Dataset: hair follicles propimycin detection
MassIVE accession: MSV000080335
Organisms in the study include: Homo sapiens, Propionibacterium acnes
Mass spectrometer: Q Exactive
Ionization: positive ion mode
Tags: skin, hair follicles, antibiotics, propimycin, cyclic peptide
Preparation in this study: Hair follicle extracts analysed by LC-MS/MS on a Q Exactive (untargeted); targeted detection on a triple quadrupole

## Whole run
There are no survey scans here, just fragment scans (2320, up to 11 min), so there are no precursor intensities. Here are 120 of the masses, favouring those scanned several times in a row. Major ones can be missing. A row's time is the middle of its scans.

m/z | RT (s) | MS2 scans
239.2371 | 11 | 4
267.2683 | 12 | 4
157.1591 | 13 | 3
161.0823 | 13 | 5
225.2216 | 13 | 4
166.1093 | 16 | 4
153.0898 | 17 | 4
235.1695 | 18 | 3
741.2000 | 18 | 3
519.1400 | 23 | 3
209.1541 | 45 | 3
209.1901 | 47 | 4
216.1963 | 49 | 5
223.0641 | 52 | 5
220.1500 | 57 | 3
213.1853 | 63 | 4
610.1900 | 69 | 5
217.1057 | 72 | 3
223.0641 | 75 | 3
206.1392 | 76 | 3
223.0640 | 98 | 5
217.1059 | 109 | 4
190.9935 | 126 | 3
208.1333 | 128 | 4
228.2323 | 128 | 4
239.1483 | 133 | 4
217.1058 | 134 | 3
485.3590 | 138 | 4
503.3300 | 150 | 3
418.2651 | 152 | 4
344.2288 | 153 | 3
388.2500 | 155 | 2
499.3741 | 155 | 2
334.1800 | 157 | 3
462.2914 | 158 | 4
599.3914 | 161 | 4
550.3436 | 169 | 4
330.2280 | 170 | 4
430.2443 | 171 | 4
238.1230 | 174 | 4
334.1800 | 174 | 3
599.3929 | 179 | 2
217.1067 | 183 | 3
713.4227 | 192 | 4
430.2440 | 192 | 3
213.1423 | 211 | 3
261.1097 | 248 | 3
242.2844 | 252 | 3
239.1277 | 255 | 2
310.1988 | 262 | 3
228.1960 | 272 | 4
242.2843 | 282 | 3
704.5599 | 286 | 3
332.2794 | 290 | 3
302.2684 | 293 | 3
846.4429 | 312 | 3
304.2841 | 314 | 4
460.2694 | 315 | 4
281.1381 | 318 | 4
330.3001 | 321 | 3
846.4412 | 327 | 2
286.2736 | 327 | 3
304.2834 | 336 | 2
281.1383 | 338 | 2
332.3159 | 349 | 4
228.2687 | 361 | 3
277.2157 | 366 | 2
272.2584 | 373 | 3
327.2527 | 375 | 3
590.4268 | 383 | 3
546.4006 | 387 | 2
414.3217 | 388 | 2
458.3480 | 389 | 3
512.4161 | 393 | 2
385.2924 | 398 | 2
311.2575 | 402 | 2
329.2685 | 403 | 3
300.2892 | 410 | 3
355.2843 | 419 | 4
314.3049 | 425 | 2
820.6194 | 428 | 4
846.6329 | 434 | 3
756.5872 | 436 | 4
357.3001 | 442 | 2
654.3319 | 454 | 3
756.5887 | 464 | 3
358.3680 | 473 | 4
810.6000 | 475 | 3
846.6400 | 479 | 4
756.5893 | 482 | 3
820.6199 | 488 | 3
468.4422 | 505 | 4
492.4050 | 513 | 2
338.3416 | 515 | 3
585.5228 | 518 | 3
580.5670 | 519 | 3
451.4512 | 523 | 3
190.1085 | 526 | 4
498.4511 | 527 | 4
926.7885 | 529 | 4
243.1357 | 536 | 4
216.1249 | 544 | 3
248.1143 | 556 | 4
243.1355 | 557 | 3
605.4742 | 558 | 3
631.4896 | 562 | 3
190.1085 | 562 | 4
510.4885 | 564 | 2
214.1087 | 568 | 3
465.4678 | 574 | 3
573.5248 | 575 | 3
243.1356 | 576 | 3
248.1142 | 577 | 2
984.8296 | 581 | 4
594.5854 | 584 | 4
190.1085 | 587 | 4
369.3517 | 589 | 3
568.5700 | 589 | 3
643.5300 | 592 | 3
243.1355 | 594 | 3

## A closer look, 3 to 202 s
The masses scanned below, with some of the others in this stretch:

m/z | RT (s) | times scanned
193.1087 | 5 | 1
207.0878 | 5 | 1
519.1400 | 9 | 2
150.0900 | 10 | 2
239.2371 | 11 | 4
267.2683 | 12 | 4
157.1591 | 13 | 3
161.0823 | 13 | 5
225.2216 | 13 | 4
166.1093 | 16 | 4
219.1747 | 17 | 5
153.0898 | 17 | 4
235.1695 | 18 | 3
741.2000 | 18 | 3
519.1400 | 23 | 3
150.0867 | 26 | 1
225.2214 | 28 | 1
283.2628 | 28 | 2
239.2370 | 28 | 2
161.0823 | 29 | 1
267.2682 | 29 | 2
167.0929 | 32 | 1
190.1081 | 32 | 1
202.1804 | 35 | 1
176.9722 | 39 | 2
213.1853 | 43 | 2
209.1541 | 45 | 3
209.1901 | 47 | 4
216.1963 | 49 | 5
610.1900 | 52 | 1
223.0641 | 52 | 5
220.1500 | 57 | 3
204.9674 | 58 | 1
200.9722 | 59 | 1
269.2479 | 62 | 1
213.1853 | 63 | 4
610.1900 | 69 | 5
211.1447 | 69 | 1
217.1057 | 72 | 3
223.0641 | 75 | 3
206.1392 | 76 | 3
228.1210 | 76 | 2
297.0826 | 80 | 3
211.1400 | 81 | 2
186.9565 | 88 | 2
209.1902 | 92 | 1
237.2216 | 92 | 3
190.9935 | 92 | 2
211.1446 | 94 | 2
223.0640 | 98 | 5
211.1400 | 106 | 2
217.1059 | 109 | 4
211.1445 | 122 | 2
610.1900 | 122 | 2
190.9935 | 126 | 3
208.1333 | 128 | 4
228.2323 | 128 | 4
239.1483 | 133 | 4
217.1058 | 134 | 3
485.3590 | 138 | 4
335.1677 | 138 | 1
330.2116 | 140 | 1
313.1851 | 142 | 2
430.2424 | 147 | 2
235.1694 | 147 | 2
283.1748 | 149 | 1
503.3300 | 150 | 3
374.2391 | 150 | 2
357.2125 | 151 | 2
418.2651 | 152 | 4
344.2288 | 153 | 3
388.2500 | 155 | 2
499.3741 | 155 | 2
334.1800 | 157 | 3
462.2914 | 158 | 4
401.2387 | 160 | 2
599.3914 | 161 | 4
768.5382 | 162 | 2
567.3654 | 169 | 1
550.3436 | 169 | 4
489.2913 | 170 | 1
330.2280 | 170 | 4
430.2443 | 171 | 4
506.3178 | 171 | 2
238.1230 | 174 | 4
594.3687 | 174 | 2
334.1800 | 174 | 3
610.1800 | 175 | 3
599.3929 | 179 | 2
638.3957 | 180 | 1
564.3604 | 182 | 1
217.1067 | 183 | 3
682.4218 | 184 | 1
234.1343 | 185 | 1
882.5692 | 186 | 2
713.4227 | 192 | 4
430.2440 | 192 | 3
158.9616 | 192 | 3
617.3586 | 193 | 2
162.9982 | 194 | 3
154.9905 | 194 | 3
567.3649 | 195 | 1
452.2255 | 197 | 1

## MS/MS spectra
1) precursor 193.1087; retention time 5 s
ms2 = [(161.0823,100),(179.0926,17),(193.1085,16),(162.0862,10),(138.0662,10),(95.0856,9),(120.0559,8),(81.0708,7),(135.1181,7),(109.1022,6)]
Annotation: Composition C9H13N4O+; not identified further.
Peaks: 81.0708 = C6H9+; 95.0856 = C7H11+ (loss of C2H2N4O); 120.0559 = C6H6N3+ (loss of C3H7NO); 138.0662 = C6H8N3O+ (loss of C3H5N); 161.0823 = C8H9N4+ (loss of CH4O); 179.0926 = C8H11N4O+ (loss of CH2); 193.1085 = precursor

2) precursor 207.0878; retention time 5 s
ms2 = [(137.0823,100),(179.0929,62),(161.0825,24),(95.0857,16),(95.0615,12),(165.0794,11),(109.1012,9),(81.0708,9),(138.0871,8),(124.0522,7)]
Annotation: Composition C9H11N4O2+; not identified further.
Peaks: 81.0708 = C6H9+; 95.0857 = C7H11+; 137.0823 = C6H9N4+ (loss of C3H2O2); 161.0825 = C8H9N4+ (loss of CH2O2); 179.0929 = C8H11N4O+ (loss of CO)

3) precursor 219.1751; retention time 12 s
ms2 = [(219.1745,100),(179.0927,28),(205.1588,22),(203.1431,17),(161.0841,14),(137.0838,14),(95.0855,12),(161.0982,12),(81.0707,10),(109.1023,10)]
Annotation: Composition C15H23O+; not identified further.

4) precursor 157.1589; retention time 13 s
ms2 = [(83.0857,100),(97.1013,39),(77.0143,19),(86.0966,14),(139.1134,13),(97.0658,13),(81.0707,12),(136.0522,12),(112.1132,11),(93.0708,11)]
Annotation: Fragments with one fitting formula: 97.1013 C7H13+, 86.0966 C5H12N+, 83.0857 C6H11+. Formula: undetermined. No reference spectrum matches.

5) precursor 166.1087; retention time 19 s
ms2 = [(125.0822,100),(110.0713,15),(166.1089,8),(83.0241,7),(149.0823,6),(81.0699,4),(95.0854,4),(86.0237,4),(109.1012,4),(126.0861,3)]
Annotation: Composition C7H12N5+; not identified further.
Peaks: 110.0713 = C5H8N3+ (loss of C2H4N2); 125.0822 = C5H9N4+ (loss of C2H3N); 149.0823 = C7H9N4+ (loss of NH3); 166.1089 = precursor

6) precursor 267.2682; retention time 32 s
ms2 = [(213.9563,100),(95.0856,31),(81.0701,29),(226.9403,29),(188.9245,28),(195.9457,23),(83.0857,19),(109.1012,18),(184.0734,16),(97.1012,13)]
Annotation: Best ion formula, uncertain: C18H35O+. Much of the strong signal is not assigned to this ion.

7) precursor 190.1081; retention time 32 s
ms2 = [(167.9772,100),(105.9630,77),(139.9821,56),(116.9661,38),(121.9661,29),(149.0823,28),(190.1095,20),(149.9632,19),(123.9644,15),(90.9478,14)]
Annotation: Composition C8H16NO4+; not identified further. This scan alone may not settle the call. Much of the strong signal is not assigned to this ion.

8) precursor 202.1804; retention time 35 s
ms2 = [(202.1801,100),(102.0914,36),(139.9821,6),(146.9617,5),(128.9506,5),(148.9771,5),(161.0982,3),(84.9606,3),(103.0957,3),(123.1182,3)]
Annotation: Composition C11H24NO2+; not identified further.

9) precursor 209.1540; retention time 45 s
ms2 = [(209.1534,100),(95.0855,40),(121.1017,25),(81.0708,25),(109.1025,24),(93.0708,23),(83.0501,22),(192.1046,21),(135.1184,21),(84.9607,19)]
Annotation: Fragments with one fitting formula: 121.1017 C9H13+, 95.0855 C7H11+, 93.0708 C7H9+, 83.0501 C5H7O+, 81.0708 C6H9+. Formula: undetermined. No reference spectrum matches.

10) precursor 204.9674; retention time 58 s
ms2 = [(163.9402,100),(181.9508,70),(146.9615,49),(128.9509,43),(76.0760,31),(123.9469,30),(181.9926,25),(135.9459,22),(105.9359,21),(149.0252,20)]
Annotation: Reads as inorganic or metal-containing ion.

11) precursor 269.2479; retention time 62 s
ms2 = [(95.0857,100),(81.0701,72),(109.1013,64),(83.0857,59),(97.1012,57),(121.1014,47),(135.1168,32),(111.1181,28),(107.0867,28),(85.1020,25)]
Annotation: Likely formula C17H32O2 ([M+H]+, ion C17H33O2+).
Peaks: 81.0701 = C6H9+; 83.0857 = C6H11+; 85.1020 = C6H13+; 95.0857 = C7H11+; 97.1012 = C7H13+; 109.1013 = C8H13+; 121.1014 = C9H13+; 135.1168 = C10H15+

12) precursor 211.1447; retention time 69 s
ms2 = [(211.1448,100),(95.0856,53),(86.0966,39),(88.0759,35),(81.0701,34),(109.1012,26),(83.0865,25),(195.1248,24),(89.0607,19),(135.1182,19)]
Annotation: Composition C11H19N2O2+; not identified further.
Peaks: 81.0701 = C6H9+; 83.0865 = C6H11+; 86.0966 = C5H12N+; 88.0759 = C4H10NO+; 95.0856 = C7H11+; 109.1012 = C8H13+; 195.1248 = C11H17NO2+•; 211.1448 = precursor

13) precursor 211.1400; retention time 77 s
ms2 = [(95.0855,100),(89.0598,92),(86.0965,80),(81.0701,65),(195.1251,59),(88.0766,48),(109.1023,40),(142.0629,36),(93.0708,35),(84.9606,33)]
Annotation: Fragments with one fitting formula: 89.0598 C4H9O2+, 86.0965 C5H12N+. Often a marker: 89.0598 (polyethylene glycol unit), 86.0965 (leucine or isoleucine immonium); isomers are possible. Formula: undetermined. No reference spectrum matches.

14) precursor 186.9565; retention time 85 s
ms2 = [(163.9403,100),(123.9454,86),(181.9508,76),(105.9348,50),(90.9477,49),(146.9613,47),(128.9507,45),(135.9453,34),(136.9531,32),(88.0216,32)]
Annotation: Reads as inorganic or metal-containing ion.

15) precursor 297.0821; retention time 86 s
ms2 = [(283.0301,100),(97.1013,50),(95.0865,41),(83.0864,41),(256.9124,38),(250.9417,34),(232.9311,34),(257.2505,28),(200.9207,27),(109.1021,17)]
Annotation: Probably not a sample metabolite as such: iron adduct ion, FeC10H25O4S+.

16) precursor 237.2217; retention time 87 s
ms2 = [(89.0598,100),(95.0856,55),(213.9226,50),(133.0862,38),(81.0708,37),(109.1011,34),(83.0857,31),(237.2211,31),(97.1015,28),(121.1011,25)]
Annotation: Best ion formula, uncertain: C16H29O+. Much of the strong signal is not assigned to this ion.

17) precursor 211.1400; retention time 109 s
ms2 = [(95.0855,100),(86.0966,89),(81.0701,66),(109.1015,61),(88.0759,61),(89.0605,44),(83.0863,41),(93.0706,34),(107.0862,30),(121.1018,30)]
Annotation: Fragments with one fitting formula: 88.0759 C4H10NO+, 86.0966 C5H12N+. Often a marker: 86.0966 (leucine or isoleucine immonium); isomers are possible. Formula: undetermined. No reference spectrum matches.

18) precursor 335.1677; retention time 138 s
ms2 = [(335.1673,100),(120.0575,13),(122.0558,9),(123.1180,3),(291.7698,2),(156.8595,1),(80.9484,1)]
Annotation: Best ion formula, uncertain: C13H28NaO8+. Another ion of the same compound would help confirm this.

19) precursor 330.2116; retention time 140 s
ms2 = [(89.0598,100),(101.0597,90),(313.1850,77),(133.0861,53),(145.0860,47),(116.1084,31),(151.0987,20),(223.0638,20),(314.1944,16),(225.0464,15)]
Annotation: Likely formula C13H28O8 ([M+NH4]+, ion C13H32NO8+).
Possible structures for C13H28O8 [M+NH4]+ (probability): OCCOCCOCCOCC(O)COCCOCCO (in silico), p=15%; pentaerythritol ethoxylate (3/4 EO/OH), OCCOCC(COCCO)(COCCO)COCCO, p=4%; none of these, p=81%
Peaks: 89.0598 = C4H9O2+; 101.0597 = C5H9O2+; 133.0861 = C6H13O3+; 145.0860 = C7H13O3+; 151.0987 = C9H13NO+•; 313.1850 = C13H29O8+ (loss of NH3)

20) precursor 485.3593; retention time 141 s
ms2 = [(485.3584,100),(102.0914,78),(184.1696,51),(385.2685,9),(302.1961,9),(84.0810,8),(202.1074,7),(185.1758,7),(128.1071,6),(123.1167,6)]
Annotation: Likely formula C26H48N2O6 ([M+H]+, ion C26H49N2O6+).
Possible structures for C26H48N2O6 [M+H]+ (probability): CC1(C)CC(OC(=O)CCC(=O)OC2CC(C)(C)N(CCO)C(C)(C)C2)CC(C)(C)N1CCO, p=49%; CCON1C(C)(C)CC(OC(=O)CCC(=O)OC2CC(C)(C)N(OCC)C(C)(C)C2)CC1(C)C, p=5%; none of these, p=46%
Peaks: 84.0810 = C5H10N+; 102.0914 = C5H12NO+; 123.1167 = C9H15+; 128.1071 = C7H14NO+; 184.1696 = C11H22NO+; 202.1074 = C9H16NO4+; 302.1961 = C15H28NO5+; 385.2685 = C20H37N2O5+; 485.3584 = precursor

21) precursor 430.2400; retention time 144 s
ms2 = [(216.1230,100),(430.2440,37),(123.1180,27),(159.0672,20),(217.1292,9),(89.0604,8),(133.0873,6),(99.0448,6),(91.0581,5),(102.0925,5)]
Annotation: [M+H]+ of C21H35NO8, probably COC(=O)CCC(=O)OCCN1C(C)(C)CC(OC(=O)CCC(=O)OC)CC1(C)C.
Possible structures for C21H35NO8 [M+H]+ (probability): COC(=O)CCC(=O)OCCN1C(C)(C)CC(OC(=O)CCC(=O)OC)CC1(C)C, p=76%; none of these, p=24%
Peaks: 89.0604 = C4H9O2+ (piece *CCC(=O)OC); 99.0448 = C5H7O2+; 159.0672 = C10H9NO+•; 216.1230 = C10H18NO4+; 430.2440 = precursor

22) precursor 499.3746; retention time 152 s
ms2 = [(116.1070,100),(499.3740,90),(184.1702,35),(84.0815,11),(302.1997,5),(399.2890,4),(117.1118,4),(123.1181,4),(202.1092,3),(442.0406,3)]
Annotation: Likely formula C27H50N2O6 ([M+H]+, ion C27H51N2O6+).
Peaks: 84.0815 = C5H10N+; 116.1070 = C6H14NO+; 184.1702 = C11H22NO+; 399.2890 = C26H39O3+; 499.3740 = precursor

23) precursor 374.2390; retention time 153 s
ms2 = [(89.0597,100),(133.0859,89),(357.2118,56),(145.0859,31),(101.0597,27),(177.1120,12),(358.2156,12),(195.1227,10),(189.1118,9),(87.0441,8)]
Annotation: Likely formula C15H32O9 ([M+NH4]+, ion C15H36NO9+).
Possible structures for C15H32O9 [M+NH4]+ (probability): 1,3-bis[2-[2-(2-hydroxyethoxy)ethoxy]ethoxy]propan-2-ol, OCCOCCOCCOCC(O)COCCOCCOCCO, p=10%; OCCOCCOCCOCCOCC(O)COCCOCCO (in silico), p=5%; none of these, p=85%
Peaks: 87.0441 = C4H7O2+; 89.0597 = C4H9O2+; 101.0597 = C5H9O2+; 133.0859 = C6H13O3+; 145.0859 = C7H13O3+; 177.1120 = C8H17O4+; 189.1118 = C9H17O4+; 195.1227 = C8H19O5+; 357.2118 = C15H33O9+ (loss of NH3)

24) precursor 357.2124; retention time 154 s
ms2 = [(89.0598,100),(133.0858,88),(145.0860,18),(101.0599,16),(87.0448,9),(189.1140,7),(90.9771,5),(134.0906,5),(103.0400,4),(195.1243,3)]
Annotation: Elutes with scan 23, and together they fit one molecule, C15H32O9, as [M+NH4]+ there and [M+H]+ here. So this ion is probably C15H33O9+.
Possible structures for C15H32O9 [M+H]+ (probability): 1,3-bis[2-[2-(2-hydroxyethoxy)ethoxy]ethoxy]propan-2-ol, OCCOCCOCCOCC(O)COCCOCCOCCO, p=10%; OCCOCCOCCOCCOCC(O)COCCOCCO (in silico), p=7%; none of these, p=83%
Peaks: 87.0448 = C4H7O2+; 89.0598 = C4H9O2+; 101.0599 = C5H9O2+; 133.0858 = C6H13O3+; 145.0860 = C7H13O3+

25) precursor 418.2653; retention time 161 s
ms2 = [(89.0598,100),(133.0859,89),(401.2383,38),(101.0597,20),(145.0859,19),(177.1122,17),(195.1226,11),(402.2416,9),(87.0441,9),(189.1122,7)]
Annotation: Likely formula C17H36O10 ([M+NH4]+, ion C17H40NO10+).
Possible structures for C17H36O10 [M+NH4]+ (probability): OCCOCCOCCOCCOCCOCC(O)COCCOCCO (in silico), p=8%; OCCOCCOCCOCCOCC(O)COCCOCCOCCO (in silico), p=7%; none of these, p=85%
Peaks: 87.0441 = C4H7O2+; 89.0598 = C4H9O2+; 101.0597 = C5H9O2+; 133.0859 = C6H13O3+; 145.0859 = C7H13O3+; 177.1122 = C8H17O4+; 189.1122 = C9H17O4+; 195.1226 = C8H19O5+; 401.2383 = C17H37O10+ (loss of NH3)

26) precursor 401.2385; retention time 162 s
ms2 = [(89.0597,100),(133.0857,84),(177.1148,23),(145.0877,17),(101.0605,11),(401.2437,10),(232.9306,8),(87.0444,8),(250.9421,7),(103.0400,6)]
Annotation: Likely formula C17H36O10 ([M+H]+, ion C17H37O10+).
Possible structures for C17H36O10 [M+H]+ (probability): OCCOCCOCCOCCOCC(O)COCCOCCOCCO (in silico), p=8%; OCCOCCOCCOCCOCC(CO)OCCOCCOCCO (in silico), p=3%; none of these, p=89%
Peaks: 87.0444 = C4H7O2+; 89.0597 = C4H9O2+; 101.0605 = C5H9O2+; 103.0400 = C4H7O3+; 133.0857 = C6H13O3+

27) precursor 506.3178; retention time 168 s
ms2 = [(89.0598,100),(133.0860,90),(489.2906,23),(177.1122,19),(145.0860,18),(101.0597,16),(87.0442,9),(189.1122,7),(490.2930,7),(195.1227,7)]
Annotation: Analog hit: dodecaethylene glycol | OCCOCCOCCOCCOCCOCCOCCOCCOCCOCCOCCOCCO | [M+NH4]+ | delta -58.0419 | -C3H6O. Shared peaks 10, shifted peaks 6. Likely C21H44O12, observed as [M+NH4]+. The scaffold is a hypothesis.
Peaks: 87.0442 = C4H7O2+; 89.0598 = C4H9O2+; 133.0860 = C6H13O3+; 177.1122 = C8H17O4+; 489.2906 = C21H45O12+ (loss of NH3)

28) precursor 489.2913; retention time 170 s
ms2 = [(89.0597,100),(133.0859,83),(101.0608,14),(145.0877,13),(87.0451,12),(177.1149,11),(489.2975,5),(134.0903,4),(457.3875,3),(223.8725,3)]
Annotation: Appears at about the same time as scan 27, and the two masses fit one molecule, C21H44O12, as [M+NH4]+ there and [M+H]+ here. That would make the ion C21H45O12+.
Peaks: 89.0597 = C4H9O2+; 101.0608 = C5H9O2+; 133.0859 = C6H13O3+

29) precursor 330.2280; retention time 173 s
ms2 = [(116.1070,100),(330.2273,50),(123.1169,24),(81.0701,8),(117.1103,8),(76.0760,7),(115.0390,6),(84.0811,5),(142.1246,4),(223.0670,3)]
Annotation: Likely formula C17H31NO5 ([M+H]+, ion C17H32NO5+). Likely class: Fatty Acyls.
Possible structures for C17H31NO5 [M+H]+ (probability): COCCN1C(C)(C)CC(OC(=O)CCCC(=O)O)CC1(C)C (in silico), p=9%; COCCN1C(C)(C)CC(OC(=O)CCC(=O)OC)CC1(C)C (in silico), p=6%; none of these, p=85%
Peaks: 76.0760 = C3H10NO+; 81.0701 = C6H9+; 84.0811 = C5H10N+; 115.0390 = C5H7O3+; 116.1070 = C6H14NO+; 123.1169 = C9H15+; 330.2273 = precursor

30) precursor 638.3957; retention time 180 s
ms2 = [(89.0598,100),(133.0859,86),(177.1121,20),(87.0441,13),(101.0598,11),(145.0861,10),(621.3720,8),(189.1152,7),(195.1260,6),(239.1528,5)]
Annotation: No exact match. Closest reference: HO-PEG13-OH, OCCOCCOCCOCCOCCOCCOCCOCCOCCOCCOCCOCCOCCO ([M+NH4]+ 608.3852), shifted by +30.0106 (+CH2O). 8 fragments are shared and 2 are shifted. Formula C27H56O15, [M+NH4]+. The scaffold is a hypothesis.
Peaks: 87.0441 = C4H7O2+; 89.0598 = C4H9O2+; 133.0859 = C6H13O3+; 177.1121 = C8H17O4+

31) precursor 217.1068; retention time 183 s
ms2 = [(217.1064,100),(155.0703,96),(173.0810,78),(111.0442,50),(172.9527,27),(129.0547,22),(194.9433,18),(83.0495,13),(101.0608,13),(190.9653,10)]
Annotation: Tentatively Lactone G (AA-DEG), O=C1CCCCC(=O)OCCOCCO1 (C10H16O5, [M+H]+).
Possible structures for C10H16O5 [M+H]+ (probability): Lactone G (AA-DEG), O=C1CCCCC(=O)OCCOCCO1, p=61%; none of these, p=39%
Peaks: 83.0495 = C5H7O+; 111.0442 = C6H7O2+; 129.0547 = C6H9O3+ (loss of C4H8O2); 155.0703 = C8H11O3+ (loss of C2H6O2); 173.0810 = C8H13O4+ (loss of C2H4O); 217.1064 = precursor

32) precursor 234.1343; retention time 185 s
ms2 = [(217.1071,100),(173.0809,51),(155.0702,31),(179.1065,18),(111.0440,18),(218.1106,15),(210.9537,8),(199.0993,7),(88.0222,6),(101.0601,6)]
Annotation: Appears at about the same time as scan 31, and the two masses fit one molecule, C10H16O5, as [M+H]+ there and [M+NH4]+ here. That would make the ion C10H20NO5+.
Possible structures for C10H16O5 [M+NH4]+ (probability): Lactone G (AA-DEG), O=C1CCCCC(=O)OCCOCCO1, p=27%; 1,2,7-trioxacyclotridecane-8,13-dione, O=C1CCCCC(=O)OOCCCCO1, p=4%; none of these, p=69%
Peaks: 101.0601 = C5H9O2+; 111.0440 = C6H7O2+; 155.0702 = C8H11O3+; 173.0809 = C8H13O4+ (loss of C2H7NO); 217.1071 = C10H17O5+ (loss of NH3)

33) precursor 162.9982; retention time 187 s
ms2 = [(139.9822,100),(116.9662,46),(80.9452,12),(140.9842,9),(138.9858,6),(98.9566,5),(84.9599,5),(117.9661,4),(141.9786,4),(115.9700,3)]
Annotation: Reads as inorganic or metal-containing ion.

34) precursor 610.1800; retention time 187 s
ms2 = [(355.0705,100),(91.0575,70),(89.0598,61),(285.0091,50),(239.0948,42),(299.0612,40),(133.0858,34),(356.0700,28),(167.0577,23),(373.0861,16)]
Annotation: Reads as siloxane background ion. This scan alone may not settle the call.

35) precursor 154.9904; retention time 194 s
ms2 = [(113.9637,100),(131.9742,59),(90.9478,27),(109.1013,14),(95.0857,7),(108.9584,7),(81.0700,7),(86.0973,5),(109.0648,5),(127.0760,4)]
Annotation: Probably not a sample metabolite as such: iron adduct ion, FeC4H7N2O+.

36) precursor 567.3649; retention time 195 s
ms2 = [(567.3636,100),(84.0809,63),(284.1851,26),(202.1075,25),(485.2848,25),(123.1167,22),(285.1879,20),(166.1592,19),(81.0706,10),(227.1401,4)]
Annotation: Fragments with one fitting formula: 166.1592 C11H20N+, 123.1167 C9H15+, 84.0809 C5H10N+, 81.0706 C6H9+. Often a marker: 84.0809 (lysine or pipecolate immonium); isomers are possible. Formula: undetermined. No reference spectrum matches.

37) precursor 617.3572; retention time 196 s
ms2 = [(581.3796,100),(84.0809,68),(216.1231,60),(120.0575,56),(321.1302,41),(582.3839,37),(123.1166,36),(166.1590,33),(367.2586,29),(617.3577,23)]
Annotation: Losses from the precursor: HCl to 581.3796. Fragments with one fitting formula: 166.1590 C11H20N+, 123.1166 C9H15+, 84.0809 C5H10N+. Often a marker: 84.0809 (lysine or pipecolate immonium); isomers are possible. Formula: undetermined. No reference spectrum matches.

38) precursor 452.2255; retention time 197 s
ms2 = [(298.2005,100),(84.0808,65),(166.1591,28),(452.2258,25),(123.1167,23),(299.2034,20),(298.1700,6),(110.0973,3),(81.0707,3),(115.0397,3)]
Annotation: Tentatively COC(=O)CCC(=O)OCCN1C(C)(C)CC(OC(=O)CCC(=O)OC)CC1(C)C (C21H35NO8, [M+Na]+).
Possible structures for C21H35NO8 [M+Na]+ (probability): COC(=O)CCC(=O)OCCN1C(C)(C)CC(OC(=O)CCC(=O)OC)CC1(C)C, p=52%; none of these, p=48%
Peaks: 84.0808 = C5H10N+; 123.1167 = C9H15+; 166.1591 = C11H20N+; 452.2258 = precursor

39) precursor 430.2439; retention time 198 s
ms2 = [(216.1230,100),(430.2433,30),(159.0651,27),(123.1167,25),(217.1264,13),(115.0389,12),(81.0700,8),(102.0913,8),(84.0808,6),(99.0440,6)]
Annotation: [M+H]+ of C21H35NO8, probably COC(=O)CCC(=O)OCCN1C(C)(C)CC(OC(=O)CCC(=O)OC)CC1(C)C.
Possible structures for C21H35NO8 [M+H]+ (probability): COC(=O)CCC(=O)OCCN1C(C)(C)CC(OC(=O)CCC(=O)OC)CC1(C)C, p=78%; none of these, p=22%
Peaks: 81.0700 = C6H9+; 84.0808 = C5H10N+ tetrahydropyridinium (piperidine type); 99.0440 = C5H7O2+; 102.0913 = C5H12NO+; 115.0389 = C5H7O3+ (piece *C(=O)CCC(=O)OC); 123.1167 = C9H15+; 159.0651 = C7H11O4+ (piece *CCOC(=O)CCC(=O)OC); 216.1230 = C10H18NO4+; 430.2433 = precursor

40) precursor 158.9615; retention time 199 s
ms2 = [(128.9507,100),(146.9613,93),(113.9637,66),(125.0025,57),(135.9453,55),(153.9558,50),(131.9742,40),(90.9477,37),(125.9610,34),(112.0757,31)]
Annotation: Reads as salt cluster ion.

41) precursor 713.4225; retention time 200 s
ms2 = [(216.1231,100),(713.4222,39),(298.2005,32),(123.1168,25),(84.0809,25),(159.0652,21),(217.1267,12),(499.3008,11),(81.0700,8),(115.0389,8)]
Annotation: Best ion formula, uncertain: C36H61N2O12+.
Peaks: 81.0700 = C6H9+; 84.0809 = C5H10N+; 115.0389 = C5H7O3+; 123.1168 = C9H15+; 159.0652 = C7H11O4+; 216.1231 = C10H18NO4+; 298.2005 = C16H28NO4+; 499.3008 = C25H43N2O8+; 713.4222 = precursor

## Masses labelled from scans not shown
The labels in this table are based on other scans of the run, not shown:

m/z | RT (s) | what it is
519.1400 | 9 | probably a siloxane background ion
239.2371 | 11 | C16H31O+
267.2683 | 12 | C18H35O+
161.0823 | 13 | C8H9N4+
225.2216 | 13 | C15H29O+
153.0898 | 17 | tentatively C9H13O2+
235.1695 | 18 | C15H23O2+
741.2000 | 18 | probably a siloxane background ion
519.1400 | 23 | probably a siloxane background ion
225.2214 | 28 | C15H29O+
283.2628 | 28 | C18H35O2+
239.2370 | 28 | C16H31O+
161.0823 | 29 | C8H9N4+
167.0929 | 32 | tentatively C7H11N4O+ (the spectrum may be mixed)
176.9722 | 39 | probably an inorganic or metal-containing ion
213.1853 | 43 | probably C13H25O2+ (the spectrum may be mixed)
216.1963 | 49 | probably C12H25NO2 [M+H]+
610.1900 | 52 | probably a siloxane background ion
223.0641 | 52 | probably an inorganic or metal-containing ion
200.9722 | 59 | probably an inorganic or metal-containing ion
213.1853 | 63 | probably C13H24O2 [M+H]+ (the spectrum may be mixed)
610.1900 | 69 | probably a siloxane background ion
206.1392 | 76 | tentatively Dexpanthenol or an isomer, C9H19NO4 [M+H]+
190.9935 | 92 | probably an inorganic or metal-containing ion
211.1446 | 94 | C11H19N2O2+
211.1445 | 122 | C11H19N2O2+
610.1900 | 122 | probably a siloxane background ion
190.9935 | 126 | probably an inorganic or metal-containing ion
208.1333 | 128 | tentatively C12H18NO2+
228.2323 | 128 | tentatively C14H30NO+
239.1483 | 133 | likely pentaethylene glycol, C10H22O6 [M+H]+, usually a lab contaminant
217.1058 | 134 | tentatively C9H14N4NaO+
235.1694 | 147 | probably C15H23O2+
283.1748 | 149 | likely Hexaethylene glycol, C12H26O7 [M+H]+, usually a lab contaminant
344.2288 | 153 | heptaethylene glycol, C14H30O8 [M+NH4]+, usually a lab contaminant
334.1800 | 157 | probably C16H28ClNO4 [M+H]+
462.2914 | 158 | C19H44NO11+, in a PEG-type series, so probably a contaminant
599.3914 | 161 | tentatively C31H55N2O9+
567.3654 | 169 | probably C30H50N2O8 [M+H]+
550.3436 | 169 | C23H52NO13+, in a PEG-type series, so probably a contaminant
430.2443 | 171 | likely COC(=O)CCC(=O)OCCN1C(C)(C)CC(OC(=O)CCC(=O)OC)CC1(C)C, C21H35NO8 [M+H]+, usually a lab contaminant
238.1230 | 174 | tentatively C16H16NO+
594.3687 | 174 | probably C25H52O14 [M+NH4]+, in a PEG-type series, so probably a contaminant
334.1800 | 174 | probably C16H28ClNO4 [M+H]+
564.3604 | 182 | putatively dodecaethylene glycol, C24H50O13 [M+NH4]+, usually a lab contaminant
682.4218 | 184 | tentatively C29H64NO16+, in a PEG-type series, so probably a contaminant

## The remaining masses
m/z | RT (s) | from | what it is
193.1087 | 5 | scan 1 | C9H13N4O+
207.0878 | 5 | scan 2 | C9H11N4O2+
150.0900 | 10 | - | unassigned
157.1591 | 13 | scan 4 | unassigned
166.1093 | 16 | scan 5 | C7H12N5+
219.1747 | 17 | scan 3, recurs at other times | probably C15H23O+ (perhaps background, or a peak's tail)
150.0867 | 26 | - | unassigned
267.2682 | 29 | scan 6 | tentatively C18H35O+ (the spectrum may be mixed)
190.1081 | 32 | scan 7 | probably C8H16NO4+ (the spectrum may be mixed)
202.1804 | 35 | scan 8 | C11H24NO2+
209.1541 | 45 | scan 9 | unassigned
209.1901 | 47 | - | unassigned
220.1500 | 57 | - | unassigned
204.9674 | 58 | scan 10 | probably an inorganic or metal-containing ion
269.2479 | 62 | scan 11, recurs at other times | probably C17H32O2 [M+H]+ (perhaps background, or a peak's tail)
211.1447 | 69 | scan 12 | C11H19N2O2+
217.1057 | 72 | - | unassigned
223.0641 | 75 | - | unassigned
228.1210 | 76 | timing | probably [M+Na]+ of the molecule that gives 206.1392 (tentatively Dexpanthenol or an isomer)
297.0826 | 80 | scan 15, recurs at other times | probably an iron adduct ion (perhaps background, or a peak's tail)
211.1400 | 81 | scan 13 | unassigned
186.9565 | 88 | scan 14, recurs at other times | probably an inorganic or metal-containing ion (perhaps background, or a peak's tail)
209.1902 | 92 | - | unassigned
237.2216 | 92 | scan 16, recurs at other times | tentatively C16H29O+ (the spectrum may be mixed) (perhaps background, or a peak's tail)
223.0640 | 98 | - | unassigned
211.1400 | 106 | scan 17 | unassigned
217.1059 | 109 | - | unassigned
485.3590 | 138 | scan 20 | probably C26H48N2O6 [M+H]+
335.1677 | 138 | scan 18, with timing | probably [M+Na]+ of the molecule that gives 330.2116 (C13H28O8), in a PEG-type series, so probably a contaminant
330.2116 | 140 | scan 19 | probably C13H28O8 [M+NH4]+, in a PEG-type series, so probably a contaminant
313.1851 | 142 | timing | probably [M+H]+ of the molecule that gives 330.2116 (C13H28O8), in a PEG-type series, so probably a contaminant
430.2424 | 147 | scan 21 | likely COC(=O)CCC(=O)OCCN1C(C)(C)CC(OC(=O)CCC(=O)OC)CC1(C)C, C21H35NO8 [M+H]+, usually a lab contaminant
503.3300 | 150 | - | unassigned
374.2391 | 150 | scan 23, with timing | probably [M+NH4]+ of the molecule that gives 357.2125 (C15H32O9), in a PEG-type series, so probably a contaminant
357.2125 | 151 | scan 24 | probably C15H32O9 [M+H]+, in a PEG-type series, so probably a contaminant
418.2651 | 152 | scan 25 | probably C17H36O10 [M+NH4]+, in a PEG-type series, so probably a contaminant
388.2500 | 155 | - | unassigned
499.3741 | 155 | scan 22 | probably C27H50N2O6 [M+H]+
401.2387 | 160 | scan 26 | probably C17H36O10 [M+H]+, in a PEG-type series, so probably a contaminant
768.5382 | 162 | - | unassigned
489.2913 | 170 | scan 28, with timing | probably [M+H]+ of the molecule that gives 506.3178 (C21H44O12), in a PEG-type series, so probably a contaminant
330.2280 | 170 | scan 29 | probably C17H31NO5 [M+H]+
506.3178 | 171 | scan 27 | probably C21H44O12 [M+NH4]+, in a PEG-type series, so probably a contaminant
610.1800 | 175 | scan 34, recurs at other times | probably a siloxane background ion (perhaps background, or a peak's tail)
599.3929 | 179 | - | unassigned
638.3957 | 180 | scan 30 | probably C27H56O15 [M+NH4]+, in a PEG-type series, so probably a contaminant
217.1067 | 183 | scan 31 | tentatively Lactone G (AA-DEG), C10H16O5 [M+H]+, usually a lab contaminant
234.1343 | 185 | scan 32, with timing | probably [M+NH4]+ of the molecule that gives 217.1067 (tentatively Lactone G (AA-DEG)), usually a lab contaminant
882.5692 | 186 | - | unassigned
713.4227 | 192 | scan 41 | tentatively C36H61N2O12+
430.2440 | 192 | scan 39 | likely COC(=O)CCC(=O)OCCN1C(C)(C)CC(OC(=O)CCC(=O)OC)CC1(C)C, C21H35NO8 [M+H]+, usually a lab contaminant
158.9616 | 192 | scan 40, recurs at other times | probably a salt cluster ion (perhaps background, or a peak's tail)
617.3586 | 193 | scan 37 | unassigned
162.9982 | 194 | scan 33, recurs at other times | probably an inorganic or metal-containing ion (perhaps background, or a peak's tail)
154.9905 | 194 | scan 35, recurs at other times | probably an iron adduct ion (perhaps background, or a peak's tail)
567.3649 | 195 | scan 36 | unassigned
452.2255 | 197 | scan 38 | tentatively COC(=O)CCC(=O)OCCN1C(C)(C)CC(OC(=O)CCC(=O)OC)CC1(C)C, C21H35NO8 [M+Na]+, usually a lab contaminant

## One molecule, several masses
- At 76 s, 2 masses probably come from one molecule, tentatively Dexpanthenol or an isomer (C9H19NO4): 206.1392 [M+H]+ and 228.1210 [M+Na]+.
- At 140 s, 3 masses probably come from one molecule, C13H28O8, in a PEG-type series, so probably a contaminant: 330.2116 [M+NH4]+, 313.1851 [M+H]+ and 335.1677 [M+Na]+.
- At 151 s, 2 masses probably come from one molecule, C15H32O9, in a PEG-type series, so probably a contaminant: 357.2125 [M+H]+ and 374.2391 [M+NH4]+.
- At 171 s, 2 masses probably come from one molecule, C21H44O12, in a PEG-type series, so probably a contaminant: 506.3178 [M+NH4]+ and 489.2913 [M+H]+.
- At 183 s, 2 masses probably come from one molecule, tentatively Lactone G (AA-DEG) (C10H16O5), usually a lab contaminant: 217.1067 [M+H]+ and 234.1343 [M+NH4]+.